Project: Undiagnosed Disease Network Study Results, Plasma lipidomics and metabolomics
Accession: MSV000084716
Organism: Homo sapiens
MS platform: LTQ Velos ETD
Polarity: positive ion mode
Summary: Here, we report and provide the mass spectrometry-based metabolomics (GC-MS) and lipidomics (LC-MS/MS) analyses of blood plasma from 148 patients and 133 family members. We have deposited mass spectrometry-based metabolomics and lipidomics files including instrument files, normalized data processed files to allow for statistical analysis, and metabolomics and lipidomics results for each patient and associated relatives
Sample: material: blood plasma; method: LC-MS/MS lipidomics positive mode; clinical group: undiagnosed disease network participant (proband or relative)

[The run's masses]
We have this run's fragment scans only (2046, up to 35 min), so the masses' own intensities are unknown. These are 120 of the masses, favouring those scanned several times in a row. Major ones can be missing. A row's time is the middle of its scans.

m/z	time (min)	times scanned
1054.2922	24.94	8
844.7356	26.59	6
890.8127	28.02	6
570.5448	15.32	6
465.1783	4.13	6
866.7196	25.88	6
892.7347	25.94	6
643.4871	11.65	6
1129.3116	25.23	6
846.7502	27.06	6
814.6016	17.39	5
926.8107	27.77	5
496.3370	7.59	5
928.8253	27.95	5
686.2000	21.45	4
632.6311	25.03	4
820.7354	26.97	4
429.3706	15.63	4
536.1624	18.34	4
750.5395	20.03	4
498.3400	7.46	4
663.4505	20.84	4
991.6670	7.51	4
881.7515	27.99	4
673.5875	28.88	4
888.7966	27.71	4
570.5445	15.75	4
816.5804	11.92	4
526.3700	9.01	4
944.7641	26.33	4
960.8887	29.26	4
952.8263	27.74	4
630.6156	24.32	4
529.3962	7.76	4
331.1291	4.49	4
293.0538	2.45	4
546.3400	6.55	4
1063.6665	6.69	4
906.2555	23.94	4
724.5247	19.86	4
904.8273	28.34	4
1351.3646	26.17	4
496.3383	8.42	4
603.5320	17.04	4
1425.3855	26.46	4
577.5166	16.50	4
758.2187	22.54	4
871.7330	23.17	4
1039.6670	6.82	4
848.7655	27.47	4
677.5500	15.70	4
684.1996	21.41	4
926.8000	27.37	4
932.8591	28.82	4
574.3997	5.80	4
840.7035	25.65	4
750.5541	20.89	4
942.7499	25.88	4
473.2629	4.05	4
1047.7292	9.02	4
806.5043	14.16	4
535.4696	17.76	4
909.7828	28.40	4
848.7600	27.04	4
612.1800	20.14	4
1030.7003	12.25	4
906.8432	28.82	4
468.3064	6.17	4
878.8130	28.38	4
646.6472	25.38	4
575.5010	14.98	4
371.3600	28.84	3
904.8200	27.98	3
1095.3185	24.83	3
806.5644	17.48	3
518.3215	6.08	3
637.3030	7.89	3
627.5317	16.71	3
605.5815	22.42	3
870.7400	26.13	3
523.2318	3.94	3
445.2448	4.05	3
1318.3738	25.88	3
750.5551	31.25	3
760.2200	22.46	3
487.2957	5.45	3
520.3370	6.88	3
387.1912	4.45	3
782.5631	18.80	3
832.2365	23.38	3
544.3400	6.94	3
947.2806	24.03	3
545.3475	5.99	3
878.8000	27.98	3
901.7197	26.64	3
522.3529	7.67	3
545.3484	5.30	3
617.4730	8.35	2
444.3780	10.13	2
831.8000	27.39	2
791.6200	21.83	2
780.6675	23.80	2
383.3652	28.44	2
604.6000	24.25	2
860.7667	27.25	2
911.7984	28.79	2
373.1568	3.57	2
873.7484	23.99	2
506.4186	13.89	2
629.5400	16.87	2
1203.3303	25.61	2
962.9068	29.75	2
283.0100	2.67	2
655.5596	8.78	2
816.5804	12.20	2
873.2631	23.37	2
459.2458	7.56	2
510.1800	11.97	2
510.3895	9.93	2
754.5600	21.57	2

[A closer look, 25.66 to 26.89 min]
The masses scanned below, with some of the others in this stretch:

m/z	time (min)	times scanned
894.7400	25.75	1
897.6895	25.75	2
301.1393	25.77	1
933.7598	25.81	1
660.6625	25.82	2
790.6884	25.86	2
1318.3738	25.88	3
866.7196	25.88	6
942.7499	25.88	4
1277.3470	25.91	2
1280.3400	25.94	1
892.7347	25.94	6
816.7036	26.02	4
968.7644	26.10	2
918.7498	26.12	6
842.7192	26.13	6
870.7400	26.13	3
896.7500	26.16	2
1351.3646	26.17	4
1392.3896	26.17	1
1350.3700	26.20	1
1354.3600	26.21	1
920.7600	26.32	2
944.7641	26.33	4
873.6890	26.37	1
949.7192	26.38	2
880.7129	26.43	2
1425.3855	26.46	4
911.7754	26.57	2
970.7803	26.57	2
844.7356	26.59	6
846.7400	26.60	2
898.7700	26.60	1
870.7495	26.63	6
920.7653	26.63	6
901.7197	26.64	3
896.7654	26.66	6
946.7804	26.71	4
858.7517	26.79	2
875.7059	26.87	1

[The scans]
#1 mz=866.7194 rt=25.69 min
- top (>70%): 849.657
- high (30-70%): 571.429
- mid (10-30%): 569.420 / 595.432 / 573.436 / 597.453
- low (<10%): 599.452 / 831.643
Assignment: Tentative composition C55H96NO6+.

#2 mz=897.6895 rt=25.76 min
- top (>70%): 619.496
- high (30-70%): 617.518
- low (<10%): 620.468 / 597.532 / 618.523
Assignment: The ion is C57H94NaO6+. This scan alone may not settle the call.

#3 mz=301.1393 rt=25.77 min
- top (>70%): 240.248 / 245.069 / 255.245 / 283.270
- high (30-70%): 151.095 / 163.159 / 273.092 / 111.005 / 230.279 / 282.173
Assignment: Tentative composition C16H22NaO4+. This scan alone may not settle the call.

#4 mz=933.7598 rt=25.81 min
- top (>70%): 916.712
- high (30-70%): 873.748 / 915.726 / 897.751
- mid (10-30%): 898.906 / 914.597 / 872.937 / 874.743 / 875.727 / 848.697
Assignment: Tentative composition C59H101N2O6+. This ion alone may not settle the call.

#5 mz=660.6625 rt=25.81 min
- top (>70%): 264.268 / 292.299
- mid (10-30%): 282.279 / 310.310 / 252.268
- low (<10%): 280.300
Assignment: Level 3: Cer 44:1;O2 | C44H87NO3 | [M+H-H2O]+. Sum composition; the individual chains are not resolved.
Assigned peaks: 252.268: C17H34N+; 264.268: C18H34N+; 280.300: C19H38N+; 282.279: C18H36NO+; 292.299: C20H38N+; 310.310: C20H40NO+

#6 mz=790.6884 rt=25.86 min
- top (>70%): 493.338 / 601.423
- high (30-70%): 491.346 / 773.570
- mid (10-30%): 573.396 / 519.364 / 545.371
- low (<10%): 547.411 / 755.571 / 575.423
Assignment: Tentative composition C49H92NO6+. Some main peaks are unassigned, so the spectrum may be mixed.

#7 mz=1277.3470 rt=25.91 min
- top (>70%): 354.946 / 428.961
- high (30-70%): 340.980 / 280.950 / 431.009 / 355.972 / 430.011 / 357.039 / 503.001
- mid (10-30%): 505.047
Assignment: Reads as siloxane background ion. This scan alone may not settle the call. (p = 0.93)

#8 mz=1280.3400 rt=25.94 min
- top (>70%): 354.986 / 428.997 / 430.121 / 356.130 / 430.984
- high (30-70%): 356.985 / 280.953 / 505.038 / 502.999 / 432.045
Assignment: Reads as siloxane background ion. This scan alone may not settle the call. (p = 0.90)

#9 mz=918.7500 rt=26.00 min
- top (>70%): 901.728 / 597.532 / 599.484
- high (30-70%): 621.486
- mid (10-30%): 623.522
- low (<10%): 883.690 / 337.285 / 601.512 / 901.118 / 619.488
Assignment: The ion is C59H100NO6+. (p = 0.92). Likely class: Glycerolipids.
Assigned peaks: 621.486: C41H65O4+; 623.522: C38H71O6+; 901.728: C59H97O6+ (loss of NH3)

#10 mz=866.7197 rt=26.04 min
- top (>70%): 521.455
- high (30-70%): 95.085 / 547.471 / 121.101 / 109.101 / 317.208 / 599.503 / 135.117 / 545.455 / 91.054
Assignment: triacylglycerol; TG 52:7; C55H92O6; [M+NH4]+. Only the total of carbons and double bonds is known.
Assigned peaks: 91.054: C7H7+; 95.085: C7H11+; 109.101: C8H13+; 121.101: C9H13+; 135.117: C10H15+; 521.455: C33H61O4+; 545.455: C35H61O4+; 547.471: C35H63O4+; 599.503: C39H67O4+

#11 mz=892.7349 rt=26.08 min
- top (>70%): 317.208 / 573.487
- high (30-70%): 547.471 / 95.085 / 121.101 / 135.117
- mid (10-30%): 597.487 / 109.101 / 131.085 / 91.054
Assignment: triacylglycerol; TG 54:8; C57H94O6; [M+NH4]+.
Assigned peaks: 91.054: C7H7+; 95.085: C7H11+; 109.101: C8H13+; 121.101: C9H13+; 131.085: C10H11+; 135.117: C10H15+; 547.471: C35H63O4+; 573.487: C37H65O4+; 597.487: C39H65O4+

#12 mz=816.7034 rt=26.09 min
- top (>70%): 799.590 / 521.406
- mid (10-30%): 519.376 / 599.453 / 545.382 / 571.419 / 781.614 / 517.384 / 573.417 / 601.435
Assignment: Tentative composition C51H94NO6+. Some main peaks are unassigned, so the spectrum may be mixed.

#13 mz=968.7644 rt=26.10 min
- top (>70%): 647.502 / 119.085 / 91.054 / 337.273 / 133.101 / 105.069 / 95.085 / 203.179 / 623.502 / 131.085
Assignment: [M+NH4]+ of TG 60:12, C63H98O6 (rule-based lipid annotation). Only the total of carbons and double bonds is known.
Assigned peaks: 91.054: C7H7+; 95.085: C7H11+; 105.069: C8H9+; 119.085: C9H11+; 131.085: C10H11+; 133.101: C10H13+; 203.179: C15H23+; 337.273: C21H37O3+; 623.502: C41H67O4+; 647.502: C43H67O4+

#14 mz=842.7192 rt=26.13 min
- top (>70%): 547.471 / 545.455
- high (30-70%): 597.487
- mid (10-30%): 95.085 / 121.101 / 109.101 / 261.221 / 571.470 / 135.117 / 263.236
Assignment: triacylglycerol; TG 50:5; C53H92O6; [M+NH4]+.
Assigned peaks: 95.085: C7H11+; 109.101: C8H13+; 121.101: C9H13+; 135.117: C10H15+; 261.221: C18H29O+; 263.236: C18H31O+; 545.455: C35H61O4+; 547.471: C35H63O4+; 571.470: C37H63O4+; 597.487: C39H65O4+

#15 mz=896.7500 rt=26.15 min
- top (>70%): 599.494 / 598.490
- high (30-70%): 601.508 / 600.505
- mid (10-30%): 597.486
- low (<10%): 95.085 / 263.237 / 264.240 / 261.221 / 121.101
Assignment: Low-mass fragments fit 121.101 C9H13+, 95.085 C7H11+.

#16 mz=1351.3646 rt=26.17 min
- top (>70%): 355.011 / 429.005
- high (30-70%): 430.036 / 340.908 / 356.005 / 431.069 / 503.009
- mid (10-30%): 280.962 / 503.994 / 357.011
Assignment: Reads as siloxane background ion. This scan alone may not settle the call. (p = 0.93)

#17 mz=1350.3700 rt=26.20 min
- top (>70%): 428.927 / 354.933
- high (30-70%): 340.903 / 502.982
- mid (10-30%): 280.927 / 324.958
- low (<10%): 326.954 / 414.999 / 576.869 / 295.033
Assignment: Reads as siloxane background ion. This scan alone may not settle the call. (p = 0.90)

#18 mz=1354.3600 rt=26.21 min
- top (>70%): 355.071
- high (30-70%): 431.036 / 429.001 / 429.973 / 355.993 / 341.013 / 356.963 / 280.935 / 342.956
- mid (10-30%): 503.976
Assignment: Reads as siloxane background ion. This scan alone may not settle the call. (p = 0.93)

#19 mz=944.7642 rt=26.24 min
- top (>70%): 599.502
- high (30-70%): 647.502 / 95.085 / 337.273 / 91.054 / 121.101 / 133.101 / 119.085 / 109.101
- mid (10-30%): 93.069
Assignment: triacylglycerol; TG 58:10; C61H98O6; [M+NH4]+. Only the total of carbons and double bonds is known.
Assigned peaks: 91.054: C7H7+; 93.069: C7H9+; 95.085: C7H11+; 109.101: C8H13+; 119.085: C9H11+; 121.101: C9H13+; 133.101: C10H13+; 337.273: C21H37O3+; 599.502: C39H67O4+; 647.502: C43H67O4+

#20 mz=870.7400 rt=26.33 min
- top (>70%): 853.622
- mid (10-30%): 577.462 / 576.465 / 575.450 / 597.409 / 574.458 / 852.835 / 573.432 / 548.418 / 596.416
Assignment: Tentative composition C55H98NO6+. What was isolated is the M+2 isotope of that ion.

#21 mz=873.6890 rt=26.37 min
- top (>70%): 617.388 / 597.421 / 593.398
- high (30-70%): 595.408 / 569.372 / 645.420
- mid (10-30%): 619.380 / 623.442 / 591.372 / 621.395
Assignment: The ion is C55H94NaO6+. This scan alone may not settle the call.

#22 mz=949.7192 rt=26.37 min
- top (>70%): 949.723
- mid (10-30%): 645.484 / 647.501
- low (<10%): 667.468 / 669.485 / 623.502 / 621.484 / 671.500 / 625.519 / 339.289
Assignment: Comes out with scan 19, and the two masses fit one molecule, C61H98O6, as [M+NH4]+ there and [M+Na]+ here. That would make the ion C61H98NaO6+.
Assigned peaks: 339.289: C21H39O3+; 625.519: C41H69O4+; 949.723: precursor

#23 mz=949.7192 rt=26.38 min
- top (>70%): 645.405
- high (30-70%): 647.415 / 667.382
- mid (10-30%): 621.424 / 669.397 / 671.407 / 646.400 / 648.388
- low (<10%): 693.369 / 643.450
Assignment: Appears at about the same time as scan 19, and together they fit one molecule, C61H98O6, as [M+NH4]+ there and [M+Na]+ here. So this ion is probably C61H98NaO6+.

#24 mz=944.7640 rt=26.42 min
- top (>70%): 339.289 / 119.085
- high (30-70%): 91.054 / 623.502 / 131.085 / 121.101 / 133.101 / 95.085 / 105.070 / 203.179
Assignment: triacylglycerol; TG 58:10; C61H98O6; [M+NH4]+.
Assigned peaks: 91.054: C7H7+; 95.085: C7H11+; 105.070: C8H9+; 119.085: C9H11+; 121.101: C9H13+; 131.085: C10H11+; 133.101: C10H13+; 203.179: C15H23+; 339.289: C21H39O3+; 623.502: C41H67O4+

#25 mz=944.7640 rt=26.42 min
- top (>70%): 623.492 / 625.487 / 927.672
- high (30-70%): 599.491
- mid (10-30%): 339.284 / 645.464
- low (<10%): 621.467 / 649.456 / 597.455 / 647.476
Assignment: Tentative composition C61H102NO6+. (p = 0.76). Likely class: Glycerolipids.
Assigned peaks: 599.491: C38H65NO4+•; 623.492: C40H65NO4+•; 625.487: C43H63NO2+•

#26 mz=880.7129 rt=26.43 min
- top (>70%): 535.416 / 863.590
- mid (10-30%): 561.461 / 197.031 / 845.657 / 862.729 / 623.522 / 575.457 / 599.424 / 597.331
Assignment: Tentative composition C52H99NO7P+. This scan alone may not settle the call.

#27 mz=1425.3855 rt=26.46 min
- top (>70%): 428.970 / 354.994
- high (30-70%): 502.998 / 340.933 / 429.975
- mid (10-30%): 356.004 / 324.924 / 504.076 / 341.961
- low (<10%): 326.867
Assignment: Reads as siloxane background ion. This scan alone may not settle the call. (p = 0.93)

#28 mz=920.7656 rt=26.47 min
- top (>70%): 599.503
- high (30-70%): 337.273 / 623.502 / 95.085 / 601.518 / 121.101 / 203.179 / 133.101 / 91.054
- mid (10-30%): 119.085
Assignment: Level 3: TG 56:8 | C59H98O6 | [M+NH4]+.
Assigned peaks: 91.054: C7H7+; 95.085: C7H11+; 119.085: C9H11+; 121.101: C9H13+; 133.101: C10H13+; 203.179: C15H23+; 337.273: C21H37O3+; 599.503: C39H67O4+; 601.518: C39H69O4+; 623.502: C41H67O4+

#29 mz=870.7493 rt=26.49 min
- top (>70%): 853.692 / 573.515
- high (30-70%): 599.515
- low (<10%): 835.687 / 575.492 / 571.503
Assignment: Tentative composition C55H100NO6+.

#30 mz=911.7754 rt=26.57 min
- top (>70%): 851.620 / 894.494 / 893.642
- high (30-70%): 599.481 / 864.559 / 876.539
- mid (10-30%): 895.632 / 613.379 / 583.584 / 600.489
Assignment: Tentative composition C57H103N2O6+. This ion alone may not settle the call.

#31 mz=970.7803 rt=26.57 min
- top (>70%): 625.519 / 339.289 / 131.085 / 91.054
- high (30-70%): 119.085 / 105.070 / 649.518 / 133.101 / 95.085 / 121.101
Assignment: Lipid: TG 60:11 (C63H100O6, [M+NH4]+). Sum composition; the individual chains are not resolved.
Assigned peaks: 91.054: C7H7+; 95.085: C7H11+; 105.070: C8H9+; 119.085: C9H11+; 121.101: C9H13+; 131.085: C10H11+; 133.101: C10H13+; 339.289: C21H39O3+; 625.519: C41H69O4+; 649.518: C43H69O4+

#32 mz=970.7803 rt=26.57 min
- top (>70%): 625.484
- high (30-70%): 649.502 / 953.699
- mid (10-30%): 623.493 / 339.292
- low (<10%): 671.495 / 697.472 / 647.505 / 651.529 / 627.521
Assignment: The ion is C63H104NO6+. (p = 0.92).
Assigned peaks: 339.292: C24H37N+•; 625.484: C43H63NO2+•; 647.505: C43H67O4+; 649.502: C42H67NO4+•

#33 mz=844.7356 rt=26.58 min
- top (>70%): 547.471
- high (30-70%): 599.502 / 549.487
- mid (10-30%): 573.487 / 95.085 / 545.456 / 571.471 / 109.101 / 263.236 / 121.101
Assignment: triacylglycerol; TG 50:4; C53H94O6; [M+NH4]+. Sum composition; the individual chains are not resolved.
Assigned peaks: 95.085: C7H11+; 109.101: C8H13+; 121.101: C9H13+; 263.236: C18H31O+; 545.456: C35H61O4+; 547.471: C35H63O4+; 549.487: C35H65O4+; 571.471: C37H63O4+; 573.487: C37H65O4+; 599.502: C39H67O4+

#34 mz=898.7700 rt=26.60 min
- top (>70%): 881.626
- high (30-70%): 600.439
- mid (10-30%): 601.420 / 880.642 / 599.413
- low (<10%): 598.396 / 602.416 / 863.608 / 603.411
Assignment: Tentative composition C57H102NO6+. What was isolated is the M+2 isotope of that ion.

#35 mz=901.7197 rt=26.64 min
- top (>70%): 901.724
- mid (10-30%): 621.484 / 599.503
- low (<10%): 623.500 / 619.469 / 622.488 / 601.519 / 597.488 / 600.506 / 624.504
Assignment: Ion C57H98NaO6+, likely [M+Na]+ of C57H98O6; structure open. (p = 0.98). Likely class: Glycerolipids.
Assigned peaks: 597.488: C39H65O4+; 599.503: C39H67O4+; 601.519: C39H69O4+; 901.724: precursor

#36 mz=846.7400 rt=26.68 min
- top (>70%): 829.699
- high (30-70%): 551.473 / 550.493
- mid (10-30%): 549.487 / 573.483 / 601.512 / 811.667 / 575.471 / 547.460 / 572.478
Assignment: Tentative composition C53H98NO6+. What was isolated is the M+2 isotope of that ion.

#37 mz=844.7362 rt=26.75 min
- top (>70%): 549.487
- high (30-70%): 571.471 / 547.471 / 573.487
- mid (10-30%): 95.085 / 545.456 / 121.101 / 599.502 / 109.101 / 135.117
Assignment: Lipid: TG 50:4 (C53H94O6, [M+NH4]+).
Assigned peaks: 95.085: C7H11+; 109.101: C8H13+; 121.101: C9H13+; 135.117: C10H15+; 545.456: C35H61O4+; 547.471: C35H63O4+; 549.487: C35H65O4+; 571.471: C37H63O4+; 573.487: C37H65O4+; 599.502: C39H67O4+

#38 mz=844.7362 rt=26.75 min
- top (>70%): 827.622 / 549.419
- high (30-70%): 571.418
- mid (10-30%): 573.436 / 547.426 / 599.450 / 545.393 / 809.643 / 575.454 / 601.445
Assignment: The ion is C53H98NO6+. This scan alone may not settle the call. Some main peaks are unassigned, so the spectrum may be mixed.

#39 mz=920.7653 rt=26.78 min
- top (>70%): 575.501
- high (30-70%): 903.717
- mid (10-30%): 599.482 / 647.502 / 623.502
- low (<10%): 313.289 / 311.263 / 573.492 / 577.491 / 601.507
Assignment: [M+NH4]+ of TG 56:8, C59H98O6 (rule-based lipid annotation).
Assigned peaks: 313.289: C23H37+; 575.501: C37H67O4+; 623.502: C41H67O4+; 647.502: C43H67O4+

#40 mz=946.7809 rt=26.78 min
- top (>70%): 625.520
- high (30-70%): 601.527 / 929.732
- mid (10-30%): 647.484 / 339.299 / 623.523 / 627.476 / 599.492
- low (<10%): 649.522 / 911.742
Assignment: The ion is C61H104NO6+. (p = 0.92). Likely class: Glycerolipids.
Assigned peaks: 599.492: C38H65NO4+•; 623.523: C38H71O6+

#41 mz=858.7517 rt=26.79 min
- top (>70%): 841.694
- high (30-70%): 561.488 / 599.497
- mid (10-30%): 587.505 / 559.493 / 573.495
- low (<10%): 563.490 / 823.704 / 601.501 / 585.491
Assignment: The ion is C54H100NO6+.

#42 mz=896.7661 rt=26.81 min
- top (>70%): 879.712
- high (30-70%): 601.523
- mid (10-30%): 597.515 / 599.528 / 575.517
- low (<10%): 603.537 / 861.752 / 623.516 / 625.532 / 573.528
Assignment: Comes out with scan 35, and together they fit one molecule, C57H98O6, as [M+Na]+ there and [M+NH4]+ here. That would make the ion C57H102NO6+.

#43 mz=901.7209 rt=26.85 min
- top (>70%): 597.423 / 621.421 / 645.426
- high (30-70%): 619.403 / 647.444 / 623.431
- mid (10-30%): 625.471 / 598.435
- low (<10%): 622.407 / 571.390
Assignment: Tentative composition C57H98NaO6+. This scan alone may not settle the call.

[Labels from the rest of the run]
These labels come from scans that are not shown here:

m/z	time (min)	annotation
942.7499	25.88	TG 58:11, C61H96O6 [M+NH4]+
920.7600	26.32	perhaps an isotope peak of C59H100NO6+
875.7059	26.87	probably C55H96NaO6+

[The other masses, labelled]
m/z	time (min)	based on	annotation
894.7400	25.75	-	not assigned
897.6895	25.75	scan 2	probably C57H94NaO6+
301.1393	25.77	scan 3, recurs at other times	tentatively C16H22NaO4+ (perhaps background, or a peak's tail)
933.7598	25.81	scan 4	tentatively C59H101N2O6+
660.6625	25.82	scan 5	Cer 44:1;O2, C44H87NO3 [M+H-H2O]+
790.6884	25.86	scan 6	tentatively C49H92NO6+ (the spectrum may be mixed)
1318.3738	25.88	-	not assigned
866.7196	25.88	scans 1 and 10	TG 52:7, C55H92O6 [M+NH4]+
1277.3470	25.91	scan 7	probably a siloxane background ion
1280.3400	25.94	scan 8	probably a siloxane background ion
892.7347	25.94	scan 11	TG 54:8, C57H94O6 [M+NH4]+
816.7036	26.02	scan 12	tentatively C51H94NO6+ (the spectrum may be mixed)
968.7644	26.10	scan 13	TG 60:12, C63H98O6 [M+NH4]+
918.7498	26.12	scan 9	C59H100NO6+
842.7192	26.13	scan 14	TG 50:5, C53H92O6 [M+NH4]+
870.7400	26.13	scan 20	perhaps an isotope peak of C55H98NO6+
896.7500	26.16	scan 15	not assigned
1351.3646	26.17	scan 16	probably a siloxane background ion
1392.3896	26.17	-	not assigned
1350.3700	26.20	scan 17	probably a siloxane background ion
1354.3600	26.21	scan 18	probably a siloxane background ion
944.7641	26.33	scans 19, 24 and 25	TG 58:10, C61H98O6 [M+NH4]+
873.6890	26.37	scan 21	probably C55H94NaO6+
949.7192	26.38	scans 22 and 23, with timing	probably [M+Na]+ of the molecule that gives 944.7641 (TG 58:10)
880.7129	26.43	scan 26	tentatively C52H99NO7P+
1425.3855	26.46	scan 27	probably a siloxane background ion
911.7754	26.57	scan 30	tentatively C57H103N2O6+
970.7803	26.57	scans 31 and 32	TG 60:11, C63H100O6 [M+NH4]+
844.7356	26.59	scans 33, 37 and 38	TG 50:4, C53H94O6 [M+NH4]+
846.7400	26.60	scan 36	perhaps an isotope peak of C53H98NO6+
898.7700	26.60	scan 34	perhaps an isotope peak of C57H102NO6+
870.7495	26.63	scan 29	tentatively C55H100NO6+
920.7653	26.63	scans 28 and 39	TG 56:8, C59H98O6 [M+NH4]+
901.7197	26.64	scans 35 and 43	probably C57H98O6 [M+Na]+
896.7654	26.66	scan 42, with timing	probably [M+NH4]+ of the molecule that gives 901.7197 (C57H98O6)
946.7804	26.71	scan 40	C61H104NO6+
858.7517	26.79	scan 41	probably C54H100NO6+

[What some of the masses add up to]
- At 26.33 min, 2 masses probably come from one molecule, TG 58:10 (C61H98O6): 944.7641 [M+NH4]+ and 949.7192 [M+Na]+.
- At 26.64 min, 2 masses probably come from one molecule, C57H98O6: 901.7197 [M+Na]+ and 896.7654 [M+NH4]+.